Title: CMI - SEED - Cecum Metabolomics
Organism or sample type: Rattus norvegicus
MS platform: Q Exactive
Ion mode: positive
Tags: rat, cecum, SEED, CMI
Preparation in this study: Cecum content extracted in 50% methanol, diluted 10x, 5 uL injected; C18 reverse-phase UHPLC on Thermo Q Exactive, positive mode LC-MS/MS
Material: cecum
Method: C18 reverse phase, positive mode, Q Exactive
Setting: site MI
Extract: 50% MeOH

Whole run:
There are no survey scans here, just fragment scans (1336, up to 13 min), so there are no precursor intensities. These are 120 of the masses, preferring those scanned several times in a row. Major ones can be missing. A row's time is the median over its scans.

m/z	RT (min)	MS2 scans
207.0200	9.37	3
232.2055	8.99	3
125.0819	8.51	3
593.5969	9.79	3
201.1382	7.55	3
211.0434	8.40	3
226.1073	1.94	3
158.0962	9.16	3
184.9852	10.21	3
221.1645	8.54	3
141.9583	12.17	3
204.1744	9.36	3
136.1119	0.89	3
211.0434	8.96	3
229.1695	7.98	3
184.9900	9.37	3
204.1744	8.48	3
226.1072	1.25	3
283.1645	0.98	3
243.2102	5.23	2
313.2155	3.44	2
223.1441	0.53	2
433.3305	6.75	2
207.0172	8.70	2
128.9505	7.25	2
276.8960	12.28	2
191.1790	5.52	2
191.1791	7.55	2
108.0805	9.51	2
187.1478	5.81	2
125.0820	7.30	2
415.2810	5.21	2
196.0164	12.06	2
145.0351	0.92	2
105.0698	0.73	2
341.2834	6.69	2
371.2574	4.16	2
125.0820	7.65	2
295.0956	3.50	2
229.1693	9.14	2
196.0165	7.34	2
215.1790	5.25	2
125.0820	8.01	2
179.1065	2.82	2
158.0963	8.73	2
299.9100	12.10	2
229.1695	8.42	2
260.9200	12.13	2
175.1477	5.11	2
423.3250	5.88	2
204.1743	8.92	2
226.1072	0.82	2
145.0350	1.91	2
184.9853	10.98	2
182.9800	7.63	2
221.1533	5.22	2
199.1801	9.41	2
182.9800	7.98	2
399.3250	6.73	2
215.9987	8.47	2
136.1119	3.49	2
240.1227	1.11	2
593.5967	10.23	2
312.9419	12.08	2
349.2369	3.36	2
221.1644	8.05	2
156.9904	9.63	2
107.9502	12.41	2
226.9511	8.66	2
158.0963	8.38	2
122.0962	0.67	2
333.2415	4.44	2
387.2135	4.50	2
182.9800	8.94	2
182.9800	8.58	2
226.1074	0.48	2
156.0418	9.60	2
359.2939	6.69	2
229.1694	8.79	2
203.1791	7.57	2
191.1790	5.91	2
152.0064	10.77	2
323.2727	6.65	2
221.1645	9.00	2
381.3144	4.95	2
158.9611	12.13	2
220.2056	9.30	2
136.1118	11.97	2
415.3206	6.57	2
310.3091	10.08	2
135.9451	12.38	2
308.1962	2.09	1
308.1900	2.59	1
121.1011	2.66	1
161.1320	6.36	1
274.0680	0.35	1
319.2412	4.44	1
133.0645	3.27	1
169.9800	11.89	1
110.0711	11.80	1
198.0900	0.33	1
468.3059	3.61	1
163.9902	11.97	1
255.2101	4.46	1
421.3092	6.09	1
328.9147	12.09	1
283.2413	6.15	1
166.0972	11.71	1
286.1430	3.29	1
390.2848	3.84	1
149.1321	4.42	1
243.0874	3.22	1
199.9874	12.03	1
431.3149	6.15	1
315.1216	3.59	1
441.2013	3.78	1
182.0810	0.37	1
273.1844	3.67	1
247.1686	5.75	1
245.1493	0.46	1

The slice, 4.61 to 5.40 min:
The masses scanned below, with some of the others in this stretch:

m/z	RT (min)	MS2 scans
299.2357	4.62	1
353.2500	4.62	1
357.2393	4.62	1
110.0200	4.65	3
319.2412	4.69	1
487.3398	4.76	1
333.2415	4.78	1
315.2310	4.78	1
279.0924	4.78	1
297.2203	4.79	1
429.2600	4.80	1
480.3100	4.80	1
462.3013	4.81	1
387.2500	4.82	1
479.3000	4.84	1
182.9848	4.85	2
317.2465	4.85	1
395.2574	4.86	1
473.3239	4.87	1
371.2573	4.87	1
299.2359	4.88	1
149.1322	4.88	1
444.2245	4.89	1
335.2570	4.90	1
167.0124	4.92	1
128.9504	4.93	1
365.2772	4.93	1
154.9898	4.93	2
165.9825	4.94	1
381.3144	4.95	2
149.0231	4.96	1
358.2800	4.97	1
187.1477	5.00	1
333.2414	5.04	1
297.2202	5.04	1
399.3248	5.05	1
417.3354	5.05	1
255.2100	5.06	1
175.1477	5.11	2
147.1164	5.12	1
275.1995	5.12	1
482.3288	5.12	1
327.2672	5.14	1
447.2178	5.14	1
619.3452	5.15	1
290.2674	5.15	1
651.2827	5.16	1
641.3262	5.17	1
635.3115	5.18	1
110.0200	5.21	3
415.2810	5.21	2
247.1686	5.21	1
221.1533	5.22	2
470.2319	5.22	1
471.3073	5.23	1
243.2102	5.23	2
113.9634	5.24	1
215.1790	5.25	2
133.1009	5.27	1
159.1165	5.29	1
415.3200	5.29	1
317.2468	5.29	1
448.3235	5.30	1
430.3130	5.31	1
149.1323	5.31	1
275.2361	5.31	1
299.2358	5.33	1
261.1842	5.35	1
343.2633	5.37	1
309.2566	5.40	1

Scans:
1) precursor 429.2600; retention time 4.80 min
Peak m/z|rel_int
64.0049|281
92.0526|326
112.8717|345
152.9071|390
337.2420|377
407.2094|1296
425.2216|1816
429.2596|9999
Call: Ion formula probably C24H38NaO5+. This scan alone may not settle the call.

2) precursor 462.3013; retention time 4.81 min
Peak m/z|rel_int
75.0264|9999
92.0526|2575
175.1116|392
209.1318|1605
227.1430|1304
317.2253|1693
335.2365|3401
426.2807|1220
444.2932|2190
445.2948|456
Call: [M+H-H2O]+ of C27H45NO4S; best candidate, uncertain: CSCCNC(=O)CCC(C)C1CCC2C3C(=O)CC4CC(O)CCC4(C)C3CC(O)C12C. (p = 0.57).
Assigned peaks: 444.2932 C27H42NO2S+ loss of H2O; 426.2807 C27H40NOS+ loss of 2 H2O; 335.2365 C24H31O+; 317.2253 C24H29+; 227.1430 C16H19O+; 209.1318 C16H17+; 92.0526 C3H10NS+; 75.0264 C3H7S+
Ranked candidates for C27H45NO4S [M+H-H2O]+: CSCCNC(=O)CCC(C)C1CCC2C3C(=O)CC4CC(O)CCC4(C)C3CC(O)C12C 57%; something else 43%

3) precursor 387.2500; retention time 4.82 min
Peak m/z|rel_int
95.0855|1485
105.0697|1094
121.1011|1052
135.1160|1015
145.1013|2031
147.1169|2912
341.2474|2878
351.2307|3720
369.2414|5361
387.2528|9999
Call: Low-mass fragments fit 147.1169 C11H15+, 145.1013 C11H13+, 135.1160 C10H15+, 121.1011 C9H13+, 105.0697 C8H9+, 95.0855 C7H11+. No formula scored well. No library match.

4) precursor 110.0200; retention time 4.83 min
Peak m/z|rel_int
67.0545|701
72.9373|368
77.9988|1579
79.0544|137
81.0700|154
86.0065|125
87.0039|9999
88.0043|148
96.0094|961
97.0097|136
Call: Reads as inorganic or metal-containing ion. This scan alone may not settle the call. (p = 0.90)

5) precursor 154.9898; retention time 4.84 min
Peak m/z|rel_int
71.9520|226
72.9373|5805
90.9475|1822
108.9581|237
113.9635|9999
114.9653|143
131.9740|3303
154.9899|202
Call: Reads as inorganic or metal-containing ion. (p = 0.80)

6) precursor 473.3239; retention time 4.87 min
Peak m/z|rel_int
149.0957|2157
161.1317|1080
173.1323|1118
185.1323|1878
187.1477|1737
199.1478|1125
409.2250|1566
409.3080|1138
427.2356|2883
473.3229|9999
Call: Ion formula probably C29H45O5+. This scan alone may not settle the call. (p = 0.76).
Assigned peaks: 473.3229 precursor; 409.3080 C28H41O2+ loss of CH2O2 + H2O; 199.1478 C15H19+; 187.1477 C14H19+; 185.1323 C14H17+; 173.1323 C13H17+; 161.1317 C12H17+; 149.0957 C10H13O+

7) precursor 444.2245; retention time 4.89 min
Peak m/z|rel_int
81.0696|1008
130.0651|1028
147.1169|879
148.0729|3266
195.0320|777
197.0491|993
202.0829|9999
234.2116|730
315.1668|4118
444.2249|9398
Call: Ion formula probably C25H31N3NaO3+. (p = 0.89).
Assigned peaks: 444.2249 precursor; 315.1668 C16H24N2NaO3+; 202.0829 C10H13NNaO2+; 148.0729 C7H11NNaO+; 147.1169 C11H15+; 130.0651 C9H8N+; 81.0696 C6H9+

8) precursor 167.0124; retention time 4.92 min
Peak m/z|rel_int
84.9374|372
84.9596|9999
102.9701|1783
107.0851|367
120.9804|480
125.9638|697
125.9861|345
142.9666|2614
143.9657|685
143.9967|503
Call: Reads as inorganic or metal-containing ion. (p = 0.80)

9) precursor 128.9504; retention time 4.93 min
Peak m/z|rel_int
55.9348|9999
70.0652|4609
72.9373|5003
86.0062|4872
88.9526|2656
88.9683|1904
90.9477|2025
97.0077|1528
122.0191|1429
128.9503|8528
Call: Likely iron adduct ion: FeC2H3NO2+. This scan alone may not settle the call. (p = 0.95)

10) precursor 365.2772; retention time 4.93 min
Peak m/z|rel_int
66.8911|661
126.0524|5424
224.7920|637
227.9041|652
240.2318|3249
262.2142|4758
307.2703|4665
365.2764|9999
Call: Lauramidopropyl betaine, CCCCCCCCCCCC(=O)NCCC[N+](C)(C)CC(=O)[O-] or a close isomer (C19H38N2O3, [M+Na]+). (p = 0.94). Likely class: Carboxylic acids and derivatives.
Assigned peaks: 365.2764 precursor; 307.2703 C17H36N2NaO+ loss of C2H2O2; 262.2142 C15H29NNaO+; 240.2318 C15H30NO+; 126.0524 C4H9NNaO2+

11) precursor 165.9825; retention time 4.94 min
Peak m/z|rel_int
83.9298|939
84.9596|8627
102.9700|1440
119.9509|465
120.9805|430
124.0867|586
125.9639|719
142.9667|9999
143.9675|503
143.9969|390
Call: Reads as inorganic or metal-containing ion. (p = 0.80)

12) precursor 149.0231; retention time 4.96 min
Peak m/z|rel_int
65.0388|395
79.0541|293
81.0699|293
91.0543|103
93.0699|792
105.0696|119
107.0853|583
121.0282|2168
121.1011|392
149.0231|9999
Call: Composition C8H5O3+; not identified further. (p = 1.00).
Assigned peaks: 149.0231 precursor; 121.0282 C7H5O2+ loss of CO; 65.0388 C5H5+ loss of C3O3

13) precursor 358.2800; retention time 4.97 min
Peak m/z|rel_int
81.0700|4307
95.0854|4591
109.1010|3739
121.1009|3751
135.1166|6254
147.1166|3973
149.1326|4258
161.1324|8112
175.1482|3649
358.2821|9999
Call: Low-mass fragments fit 149.1326 C11H17+, 147.1166 C11H15+, 135.1166 C10H15+, 121.1009 C9H13+, 109.1010 C8H13+, 95.0854 C7H11+, 81.0700 C6H9+. No formula scored well. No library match.

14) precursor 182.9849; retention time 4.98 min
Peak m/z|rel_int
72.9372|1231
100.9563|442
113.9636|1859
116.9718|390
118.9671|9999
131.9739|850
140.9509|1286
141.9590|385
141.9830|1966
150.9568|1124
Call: Reads as inorganic or metal-containing ion. (p = 0.80)

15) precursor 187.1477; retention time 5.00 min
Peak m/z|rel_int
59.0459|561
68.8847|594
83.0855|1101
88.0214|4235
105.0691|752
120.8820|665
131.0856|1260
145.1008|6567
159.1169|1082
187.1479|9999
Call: Composition C14H19+; not identified further. (p = 1.00).
Assigned peaks: 187.1479 precursor; 159.1169 C12H15+ loss of C2H4; 145.1008 C11H13+ loss of C3H6; 131.0856 C10H11+ loss of C4H8; 105.0691 C8H9+ loss of C6H10; 83.0855 C6H11+

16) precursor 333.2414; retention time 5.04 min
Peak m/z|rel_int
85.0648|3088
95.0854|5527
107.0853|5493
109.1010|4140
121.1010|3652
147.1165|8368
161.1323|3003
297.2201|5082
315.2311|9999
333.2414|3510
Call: Likely formula C21H32O3 ([M+H]+, ion C21H33O3+). (p = 0.87).
Assigned peaks: 333.2414 precursor; 315.2311 C21H31O2+ loss of H2O; 297.2201 C21H29O+ loss of 2 H2O; 161.1323 C12H17+; 147.1165 C11H15+; 121.1010 C9H13+; 109.1010 C8H13+; 107.0853 C8H11+; 95.0854 C7H11+; 85.0648 C5H9O+
Ranked candidates for C21H32O3 [M+H]+: Alfaxalone, CC(=O)C1CCC2C3CCC4CC(O)CCC4(C)C3C(=O)CC12C 24%; CC(=O)C1CCC2C3CCC4CCC(O)CC4(C)C3C(=O)CC12C 6%; CC(=O)C1CCC2C3CCC4CCCC(O)C4(C)C3C(=O)CC12C 5%; CC(=O)C1CCC2C3CCC4CC(O)C(=O)CC4(C)C3CCC12C 5%; CC(=O)C1CCC2(C)C(CCC3C4CCC(=O)OC4(C)CCC32)C1 (in silico) 3%; something else 57%

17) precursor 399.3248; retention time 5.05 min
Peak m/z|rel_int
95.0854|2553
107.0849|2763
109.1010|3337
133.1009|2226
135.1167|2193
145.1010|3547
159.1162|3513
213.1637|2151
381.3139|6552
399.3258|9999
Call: Composition C27H43O2+; not identified further. (p = 1.00).
Assigned peaks: 399.3258 precursor; 381.3139 C27H41O+ loss of H2O; 213.1637 C16H21+; 159.1162 C12H15+; 145.1010 C11H13+; 135.1167 C10H15+; 133.1009 C10H13+; 109.1010 C8H13+; 107.0849 C8H11+; 95.0854 C7H11+

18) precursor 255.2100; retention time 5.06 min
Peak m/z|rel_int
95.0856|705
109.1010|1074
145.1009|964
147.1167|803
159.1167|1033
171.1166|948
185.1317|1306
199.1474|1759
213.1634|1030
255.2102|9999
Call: Composition C19H27+; not identified further. Possibly formed in the source. (p = 0.96).
Assigned peaks: 255.2102 precursor; 213.1634 C16H21+ loss of C3H6; 199.1474 C15H19+ loss of C4H8; 185.1317 C14H17+ loss of C5H10; 171.1166 C13H15+ loss of C6H12; 159.1167 C12H15+ loss of C7H12; 147.1167 C11H15+; 145.1009 C11H13+; 109.1010 C8H13+; 95.0856 C7H11+

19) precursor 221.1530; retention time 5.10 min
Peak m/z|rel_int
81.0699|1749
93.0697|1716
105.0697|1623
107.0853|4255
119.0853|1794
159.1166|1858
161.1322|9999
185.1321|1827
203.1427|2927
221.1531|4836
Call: Likely formula C14H20O2 ([M+H]+, ion C14H21O2+). (p = 0.86).
Assigned peaks: 221.1531 precursor; 203.1427 C14H19O+ loss of H2O; 185.1321 C14H17+ loss of 2 H2O; 161.1322 C12H17+ loss of C2H4O2; 159.1166 C12H15+ loss of C2H6O2; 119.0853 C9H11+; 107.0853 C8H11+; 105.0697 C8H9+; 93.0697 C7H9+; 81.0699 C6H9+

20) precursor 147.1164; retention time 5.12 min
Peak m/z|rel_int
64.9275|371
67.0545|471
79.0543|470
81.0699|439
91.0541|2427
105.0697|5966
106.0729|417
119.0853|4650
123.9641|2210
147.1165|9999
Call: Composition C11H15+; not identified further. (p = 1.00).
Assigned peaks: 147.1165 precursor; 119.0853 C9H11+ loss of C2H4; 105.0697 C8H9+ loss of C3H6; 91.0541 C7H7+ loss of C4H8; 81.0699 C6H9+ loss of C5H6; 79.0543 C6H7+ loss of C5H8; 67.0545 C5H7+ loss of C6H8

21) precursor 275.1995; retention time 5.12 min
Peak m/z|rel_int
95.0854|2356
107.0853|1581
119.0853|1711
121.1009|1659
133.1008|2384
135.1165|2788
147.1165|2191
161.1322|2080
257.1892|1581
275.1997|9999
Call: Composition C18H27O2+; not identified further. (p = 1.00).
Assigned peaks: 275.1997 precursor; 257.1892 C18H25O+ loss of H2O; 161.1322 C12H17+; 147.1165 C11H15+; 135.1165 C10H15+; 133.1008 C10H13+; 121.1009 C9H13+; 119.0853 C9H11+; 107.0853 C8H11+; 95.0854 C7H11+

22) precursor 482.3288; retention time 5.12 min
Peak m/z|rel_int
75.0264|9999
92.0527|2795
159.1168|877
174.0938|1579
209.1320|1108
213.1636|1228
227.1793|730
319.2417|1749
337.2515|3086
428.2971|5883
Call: [M+H]+ of C27H47NO4S; best candidate, uncertain: CSCCNC(=O)CCC(C)C1CCC2C3C(O)CC4CC(O)CCC4(C)C3CC(O)C12C. (p = 0.52).
Assigned peaks: 428.2971 C27H42NOS+ loss of 3 H2O; 337.2515 C24H33O+; 319.2417 C24H31+; 227.1793 C17H23+; 213.1636 C16H21+; 209.1320 C16H17+; 174.0938 C8H16NOS+; 159.1168 C12H15+; 92.0527 C3H10NS+; 75.0264 C3H7S+
Ranked candidates for C27H47NO4S [M+H]+: CSCCNC(=O)CCC(C)C1CCC2C3C(O)CC4CC(O)CCC4(C)C3CC(O)C12C 52%; CSCCNC(=O)CCC(C)C1CCC2C3C(O)C(O)C4CC(O)CCC4(C)C3CCC12C 23%; something else 25%

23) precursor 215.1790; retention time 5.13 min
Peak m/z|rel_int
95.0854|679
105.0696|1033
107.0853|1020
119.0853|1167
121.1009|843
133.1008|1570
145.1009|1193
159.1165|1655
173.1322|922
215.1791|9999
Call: Composition C16H23+; not identified further. (p = 1.00).
Assigned peaks: 215.1791 precursor; 173.1322 C13H17+ loss of C3H6; 159.1165 C12H15+ loss of C4H8; 145.1009 C11H13+ loss of C5H10; 133.1008 C10H13+ loss of C6H10; 121.1009 C9H13+ loss of C7H10; 119.0853 C9H11+ loss of C7H12; 107.0853 C8H11+; 105.0696 C8H9+; 95.0854 C7H11+

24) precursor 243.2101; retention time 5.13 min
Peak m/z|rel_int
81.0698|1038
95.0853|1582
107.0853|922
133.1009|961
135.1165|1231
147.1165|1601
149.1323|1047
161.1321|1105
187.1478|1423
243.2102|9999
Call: Composition C18H27+; not identified further. (p = 1.00).
Assigned peaks: 243.2102 precursor; 187.1478 C14H19+ loss of C4H8; 161.1321 C12H17+ loss of C6H10; 149.1323 C11H17+ loss of C7H10; 147.1165 C11H15+ loss of C7H12; 135.1165 C10H15+; 133.1009 C10H13+; 107.0853 C8H11+; 95.0853 C7H11+; 81.0698 C6H9+

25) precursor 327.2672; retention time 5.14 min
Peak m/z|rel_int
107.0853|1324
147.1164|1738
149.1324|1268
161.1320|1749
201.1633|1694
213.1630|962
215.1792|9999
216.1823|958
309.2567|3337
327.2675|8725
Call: Composition C23H35O+; not identified further. (p = 1.00). Likely class: Steroids and steroid derivatives.
Assigned peaks: 327.2675 precursor; 309.2567 C23H33+ loss of H2O; 215.1792 C16H23+; 213.1630 C16H21+; 201.1633 C15H21+; 161.1320 C12H17+; 149.1324 C11H17+; 147.1164 C11H15+; 107.0853 C8H11+

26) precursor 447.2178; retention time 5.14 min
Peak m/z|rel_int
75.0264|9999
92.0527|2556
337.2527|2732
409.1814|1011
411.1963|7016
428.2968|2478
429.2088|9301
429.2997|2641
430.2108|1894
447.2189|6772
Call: Precursor loses 2 H2O to 411.1963. No formula scored well. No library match.

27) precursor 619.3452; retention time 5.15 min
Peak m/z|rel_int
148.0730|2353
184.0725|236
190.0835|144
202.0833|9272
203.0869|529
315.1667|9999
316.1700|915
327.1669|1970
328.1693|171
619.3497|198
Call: Likely Stercobilinogen, CCC1C(=O)NC(Cc2[nH]c(Cc3[nH]c(CC4NC(=O)C(C)C4CC)c(C)c3CCC(=O)O)c(CCC(=O)O)c2C)C1C (C33H48N4O6, [M+Na]+). (p = 0.77).
Assigned peaks: 619.3497 precursor; 202.0833 C10H13NNaO2+; 148.0730 C7H11NNaO+
Ranked candidates for C33H48N4O6 [M+Na]+: Stercobilinogen, CCC1C(=O)NC(Cc2[nH]c(Cc3[nH]c(CC4NC(=O)C(C)C4CC)c(C)c3CCC(=O)O)c(CCC(=O)O)c2C)C1C 77%; something else 23%

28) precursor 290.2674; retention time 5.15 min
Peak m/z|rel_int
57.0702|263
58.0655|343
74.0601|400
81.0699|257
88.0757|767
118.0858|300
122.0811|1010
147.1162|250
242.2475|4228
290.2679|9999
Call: Likely formula C16H35NO3 ([M+H]+, ion C16H36NO3+). (p = 0.86).
Assigned peaks: 290.2679 precursor; 242.2475 C15H32NO+ loss of CH4O2; 147.1162 C11H15+; 122.0811 C4H12NO3+; 118.0858 C5H12NO2+; 88.0757 C4H10NO+; 81.0699 C6H9+; 74.0601 C3H8NO+; 58.0655 C3H8N+; 57.0702 C4H9+
Ranked candidates for C16H35NO3 [M+H]+: N,N-bis(2-hydroxyethyl)dodecan-1-amine oxide, CCCCCCCCCCCC[N+]([O-])(CCO)CCO 49%; something else 51%

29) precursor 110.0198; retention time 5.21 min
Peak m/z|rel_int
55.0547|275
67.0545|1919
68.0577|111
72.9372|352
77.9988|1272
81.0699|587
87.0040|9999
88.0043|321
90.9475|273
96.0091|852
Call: No formula scored well. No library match.

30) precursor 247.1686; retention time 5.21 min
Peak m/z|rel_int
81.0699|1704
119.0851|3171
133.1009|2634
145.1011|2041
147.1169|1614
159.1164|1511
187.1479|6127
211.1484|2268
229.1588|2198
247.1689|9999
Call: Composition C16H23O2+; not identified further. (p = 1.00).
Assigned peaks: 247.1689 precursor; 229.1588 C16H21O+ loss of H2O; 211.1484 C16H19+ loss of 2 H2O; 187.1479 C14H19+ loss of C2H4O2; 159.1164 C12H15+ loss of C4H8O2; 147.1169 C11H15+; 145.1011 C11H13+; 133.1009 C10H13+; 119.0851 C9H11+; 81.0699 C6H9+

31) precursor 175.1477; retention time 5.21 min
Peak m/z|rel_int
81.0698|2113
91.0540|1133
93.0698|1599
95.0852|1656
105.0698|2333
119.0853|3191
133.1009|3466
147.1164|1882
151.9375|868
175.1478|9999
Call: Composition C13H19+; not identified further. (p = 1.00).
Assigned peaks: 175.1478 precursor; 147.1164 C11H15+ loss of C2H4; 133.1009 C10H13+ loss of C3H6; 119.0853 C9H11+ loss of C4H8; 105.0698 C8H9+ loss of C5H10; 95.0852 C7H11+ loss of C6H8; 93.0698 C7H9+ loss of C6H10; 91.0540 C7H7+ loss of C6H12; 81.0698 C6H9+ loss of C7H10

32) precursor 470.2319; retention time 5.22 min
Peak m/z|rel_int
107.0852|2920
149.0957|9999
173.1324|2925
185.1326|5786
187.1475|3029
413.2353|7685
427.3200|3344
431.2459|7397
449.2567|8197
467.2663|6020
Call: Low-mass fragments fit 173.1324 C13H17+, 149.0957 C10H13O+, 107.0852 C8H11+. No formula scored well. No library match.

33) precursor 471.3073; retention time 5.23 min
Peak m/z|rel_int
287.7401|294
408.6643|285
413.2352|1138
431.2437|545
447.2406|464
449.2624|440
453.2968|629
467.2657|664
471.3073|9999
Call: Ion formula probably C27H44NaO5+. This scan alone may not settle the call.

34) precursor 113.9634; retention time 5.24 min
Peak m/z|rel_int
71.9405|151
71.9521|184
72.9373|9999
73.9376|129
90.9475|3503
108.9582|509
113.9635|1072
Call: Likely iron adduct ion: FeC2H4NO+. (p = 0.97)

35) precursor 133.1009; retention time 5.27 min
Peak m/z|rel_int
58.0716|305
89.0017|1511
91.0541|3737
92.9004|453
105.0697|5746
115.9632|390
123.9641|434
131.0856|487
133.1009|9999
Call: Composition C10H13+; not identified further. (p = 1.00).
Assigned peaks: 133.1009 precursor; 105.0697 C8H9+ loss of C2H4; 91.0541 C7H7+ loss of C3H6

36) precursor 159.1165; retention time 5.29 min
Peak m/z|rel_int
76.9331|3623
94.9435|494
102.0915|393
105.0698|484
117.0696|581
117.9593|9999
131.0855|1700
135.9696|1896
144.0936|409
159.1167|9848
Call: Composition C12H15+; not identified further. This scan alone may not settle the call. Much of the strong signal is not assigned to this ion.

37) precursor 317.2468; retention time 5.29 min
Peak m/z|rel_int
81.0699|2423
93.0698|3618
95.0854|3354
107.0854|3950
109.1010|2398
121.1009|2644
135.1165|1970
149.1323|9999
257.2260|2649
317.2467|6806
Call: Composition C21H33O2+; not identified further. (p = 1.00).
Assigned peaks: 317.2467 precursor; 257.2260 C19H29+ loss of C2H4O2; 149.1323 C11H17+; 135.1165 C10H15+; 121.1009 C9H13+; 109.1010 C8H13+; 107.0854 C8H11+; 95.0854 C7H11+; 93.0698 C7H9+; 81.0699 C6H9+

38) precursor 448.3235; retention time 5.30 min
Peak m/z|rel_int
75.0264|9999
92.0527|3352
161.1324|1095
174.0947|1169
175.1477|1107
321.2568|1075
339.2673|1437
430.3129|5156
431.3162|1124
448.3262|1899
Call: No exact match. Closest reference: Met-HDCA, CSCCC(NC(=O)CCC(C)C1CCC2C3CC(O)C4CC(O)CCC4(C)C3CCC12C)C(=O)O ([M+H-H2O]+ 506.3299), shifted by -58.0055 (-C2H2O2). That gives C27H46NO2S+. The formula is firmer than the structure.
Assigned peaks: 448.3262 precursor; 430.3129 C27H44NOS+ loss of H2O; 339.2673 C24H35O+; 321.2568 C24H33+; 175.1477 C13H19+; 174.0947 C8H16NOS+; 161.1324 C12H17+; 92.0527 C3H10NS+; 75.0264 C3H7S+

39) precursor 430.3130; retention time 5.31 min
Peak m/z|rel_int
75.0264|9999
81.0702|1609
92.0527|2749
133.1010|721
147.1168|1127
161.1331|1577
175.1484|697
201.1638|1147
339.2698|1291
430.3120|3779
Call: Likely formula C27H47NO3S ([M+H-2H2O]+, ion C27H44NOS+). (p = 0.80).
Assigned peaks: 430.3120 precursor; 339.2698 C21H39OS+ loss of C6H5N; 201.1638 C15H21+; 175.1484 C13H19+; 161.1331 C12H17+; 147.1168 C11H15+; 133.1010 C10H13+; 92.0527 C3H10NS+; 81.0702 C6H9+; 75.0264 C3H7S+
Ranked candidates for C27H47NO3S [M+H-2H2O]+: CSCCNC(=O)CCC(C)C1CCC2C3C(O)CC4CC(O)CCC4(C)C3CCC12C 24%; CSCCNC(=O)CCC(C)C1CCC2C3CC(O)C4CC(O)CCC4(C)C3CCC12C (in silico) 11%; CSCCNC(=O)CCC(C)C1CCC2C3CCC4CC(O)CCC4(C)C3CC(O)C12C 4%; something else 61%

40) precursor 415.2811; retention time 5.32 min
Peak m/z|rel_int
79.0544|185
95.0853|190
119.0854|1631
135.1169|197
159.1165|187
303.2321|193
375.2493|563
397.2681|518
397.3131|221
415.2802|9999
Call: Likely formula C24H40O4 ([M+Na]+, ion C24H40NaO4+). (p = 0.94).
Assigned peaks: 415.2802 precursor; 375.2493 C21H36NaO4+ loss of C3H4; 303.2321 C20H31O2+; 159.1165 C12H15+; 135.1169 C10H15+; 119.0854 C9H11+; 95.0853 C7H11+; 79.0544 C6H7+
Ranked candidates for C24H40O4 [M+Na]+: 3-keto Petromyzonol, CC(CCCO)C1CCC2C3C(O)CC4CC(=O)CCC4(C)C3CC(O)C12C 6%; Deoxycholic acid, CC(CCC(=O)O)C1CCC2C3CCC4CC(O)CCC4(C)C3CC(O)C12C 5%; CC(CCC(=O)O)C1CCC2C3CCC4CC(O)CCC4(C)C3C(O)CC12C 3%; something else 86%

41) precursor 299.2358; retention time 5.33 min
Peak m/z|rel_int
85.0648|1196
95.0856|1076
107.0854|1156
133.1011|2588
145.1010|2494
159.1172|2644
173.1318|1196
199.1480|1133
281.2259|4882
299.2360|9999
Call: Composition C21H31O+; not identified further. (p = 1.00). Likely class: Steroids and steroid derivatives.
Assigned peaks: 299.2360 precursor; 281.2259 C21H29+ loss of H2O; 199.1480 C15H19+; 173.1318 C13H17+; 159.1172 C12H15+; 145.1010 C11H13+; 133.1011 C10H13+; 107.0854 C8H11+; 95.0856 C7H11+; 85.0648 C5H9O+

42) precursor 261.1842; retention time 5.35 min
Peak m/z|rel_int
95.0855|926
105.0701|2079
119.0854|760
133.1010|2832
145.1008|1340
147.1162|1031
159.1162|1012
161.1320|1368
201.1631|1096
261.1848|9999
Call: Composition C17H25O2+; not identified further. (p = 0.99).
Assigned peaks: 261.1848 precursor; 201.1631 C15H21+ loss of C2H4O2; 161.1320 C12H17+; 159.1162 C12H15+; 147.1162 C11H15+; 145.1008 C11H13+; 133.1010 C10H13+; 119.0854 C9H11+; 105.0701 C8H9+; 95.0855 C7H11+

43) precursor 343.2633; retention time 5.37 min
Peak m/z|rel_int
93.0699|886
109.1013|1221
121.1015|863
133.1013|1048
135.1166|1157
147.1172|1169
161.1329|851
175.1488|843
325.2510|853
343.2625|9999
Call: Composition C23H35O2+; not identified further. (p = 0.98).
Assigned peaks: 343.2625 precursor; 325.2510 C23H33O+ loss of H2O; 175.1488 C13H19+; 161.1329 C12H17+; 147.1172 C11H15+; 135.1166 C10H15+; 133.1013 C10H13+; 121.1015 C9H13+; 109.1013 C8H13+; 93.0699 C7H9+

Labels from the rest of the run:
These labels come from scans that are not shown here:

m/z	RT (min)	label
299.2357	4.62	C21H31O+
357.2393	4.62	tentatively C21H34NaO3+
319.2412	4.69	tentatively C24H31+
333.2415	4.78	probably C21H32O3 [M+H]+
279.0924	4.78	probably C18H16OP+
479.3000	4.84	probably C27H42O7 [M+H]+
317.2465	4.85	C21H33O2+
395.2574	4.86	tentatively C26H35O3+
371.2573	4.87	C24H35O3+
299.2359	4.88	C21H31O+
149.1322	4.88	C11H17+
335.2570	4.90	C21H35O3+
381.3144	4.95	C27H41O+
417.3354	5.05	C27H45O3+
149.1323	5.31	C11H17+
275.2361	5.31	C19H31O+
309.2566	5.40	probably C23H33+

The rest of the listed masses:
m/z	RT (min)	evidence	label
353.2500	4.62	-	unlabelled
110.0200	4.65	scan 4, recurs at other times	probably an inorganic or metal-containing ion (perhaps background, or a peak's tail)
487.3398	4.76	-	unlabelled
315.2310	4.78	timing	probably [M+H-H2O]+ of the molecule that gives 333.2415 (C21H32O3)
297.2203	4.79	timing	probably [M+H-2H2O]+ of the molecule that gives 333.2415 (C21H32O3)
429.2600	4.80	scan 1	tentatively C24H38NaO5+
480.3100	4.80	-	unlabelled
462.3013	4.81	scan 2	tentatively CSCCNC(=O)CCC(C)C1CCC2C3C(=O)CC4CC(O)CCC4(C)C3CC(O)C12C, C27H45NO4S [M+H-H2O]+
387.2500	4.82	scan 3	unlabelled
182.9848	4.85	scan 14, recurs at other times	probably an inorganic or metal-containing ion (perhaps background, or a peak's tail)
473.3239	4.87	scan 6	tentatively C29H45O5+
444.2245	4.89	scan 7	tentatively C25H31N3NaO3+
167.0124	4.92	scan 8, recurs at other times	probably an inorganic or metal-containing ion (perhaps background, or a peak's tail)
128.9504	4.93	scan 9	probably an iron adduct ion
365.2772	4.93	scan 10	Lauramidopropyl betaine or an isomer, C19H38N2O3 [M+Na]+, usually a lab contaminant
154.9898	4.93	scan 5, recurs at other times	probably an inorganic or metal-containing ion (perhaps background, or a peak's tail)
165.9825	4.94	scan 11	probably an inorganic or metal-containing ion
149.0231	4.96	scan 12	C8H5O3+
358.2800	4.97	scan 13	unlabelled
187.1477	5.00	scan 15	C14H19+
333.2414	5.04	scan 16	probably C21H32O3 [M+H]+
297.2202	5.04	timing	probably [M+H-2H2O]+ of the molecule that gives 333.2414 (C21H32O3)
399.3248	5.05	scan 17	C27H43O2+
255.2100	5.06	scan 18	C19H27+
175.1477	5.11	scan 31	C13H19+
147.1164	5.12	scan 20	C11H15+
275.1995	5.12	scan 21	C18H27O2+
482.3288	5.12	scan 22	tentatively CSCCNC(=O)CCC(C)C1CCC2C3C(O)CC4CC(O)CCC4(C)C3CC(O)C12C, C27H47NO4S [M+H]+
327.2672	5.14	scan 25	C23H35O+
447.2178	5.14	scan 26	unlabelled
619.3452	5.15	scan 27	likely Stercobilinogen, C33H48N4O6 [M+Na]+
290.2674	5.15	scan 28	probably C16H35NO3 [M+H]+
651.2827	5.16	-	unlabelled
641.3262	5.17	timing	probably [M+2Na-H]+ of the molecule that gives 619.3452 (likely Stercobilinogen)
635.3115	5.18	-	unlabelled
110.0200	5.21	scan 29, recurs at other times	unlabelled (perhaps background, or a peak's tail)
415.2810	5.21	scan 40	probably C24H40O4 [M+Na]+
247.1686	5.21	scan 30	C16H23O2+
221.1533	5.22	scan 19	probably C14H20O2 [M+H]+
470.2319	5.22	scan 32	unlabelled
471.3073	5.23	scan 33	tentatively C27H44NaO5+
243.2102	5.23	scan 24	C18H27+
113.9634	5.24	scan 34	probably an iron adduct ion
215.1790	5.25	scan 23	C16H23+
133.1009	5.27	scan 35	C10H13+
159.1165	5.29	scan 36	probably C12H15+ (the spectrum may be mixed)
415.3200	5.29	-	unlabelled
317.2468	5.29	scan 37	C21H33O2+
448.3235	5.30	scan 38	C27H46NO2S+
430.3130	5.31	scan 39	probably C27H47NO3S [M+H-2H2O]+
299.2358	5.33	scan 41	C21H31O+
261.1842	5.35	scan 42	C17H25O2+
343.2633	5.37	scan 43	C23H35O2+

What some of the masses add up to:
- At 4.78 min, 3 masses probably come from one molecule, C21H32O3: 333.2415 [M+H]+, 315.2310 [M+H-H2O]+ and 297.2203 [M+H-2H2O]+.
- At 5.04 min, 2 masses probably come from one molecule, C21H32O3: 333.2414 [M+H]+ and 297.2202 [M+H-2H2O]+.
- At 5.15 min, 2 masses probably come from one molecule, likely Stercobilinogen (C33H48N4O6): 619.3452 [M+Na]+ and 641.3262 [M+2Na-H]+.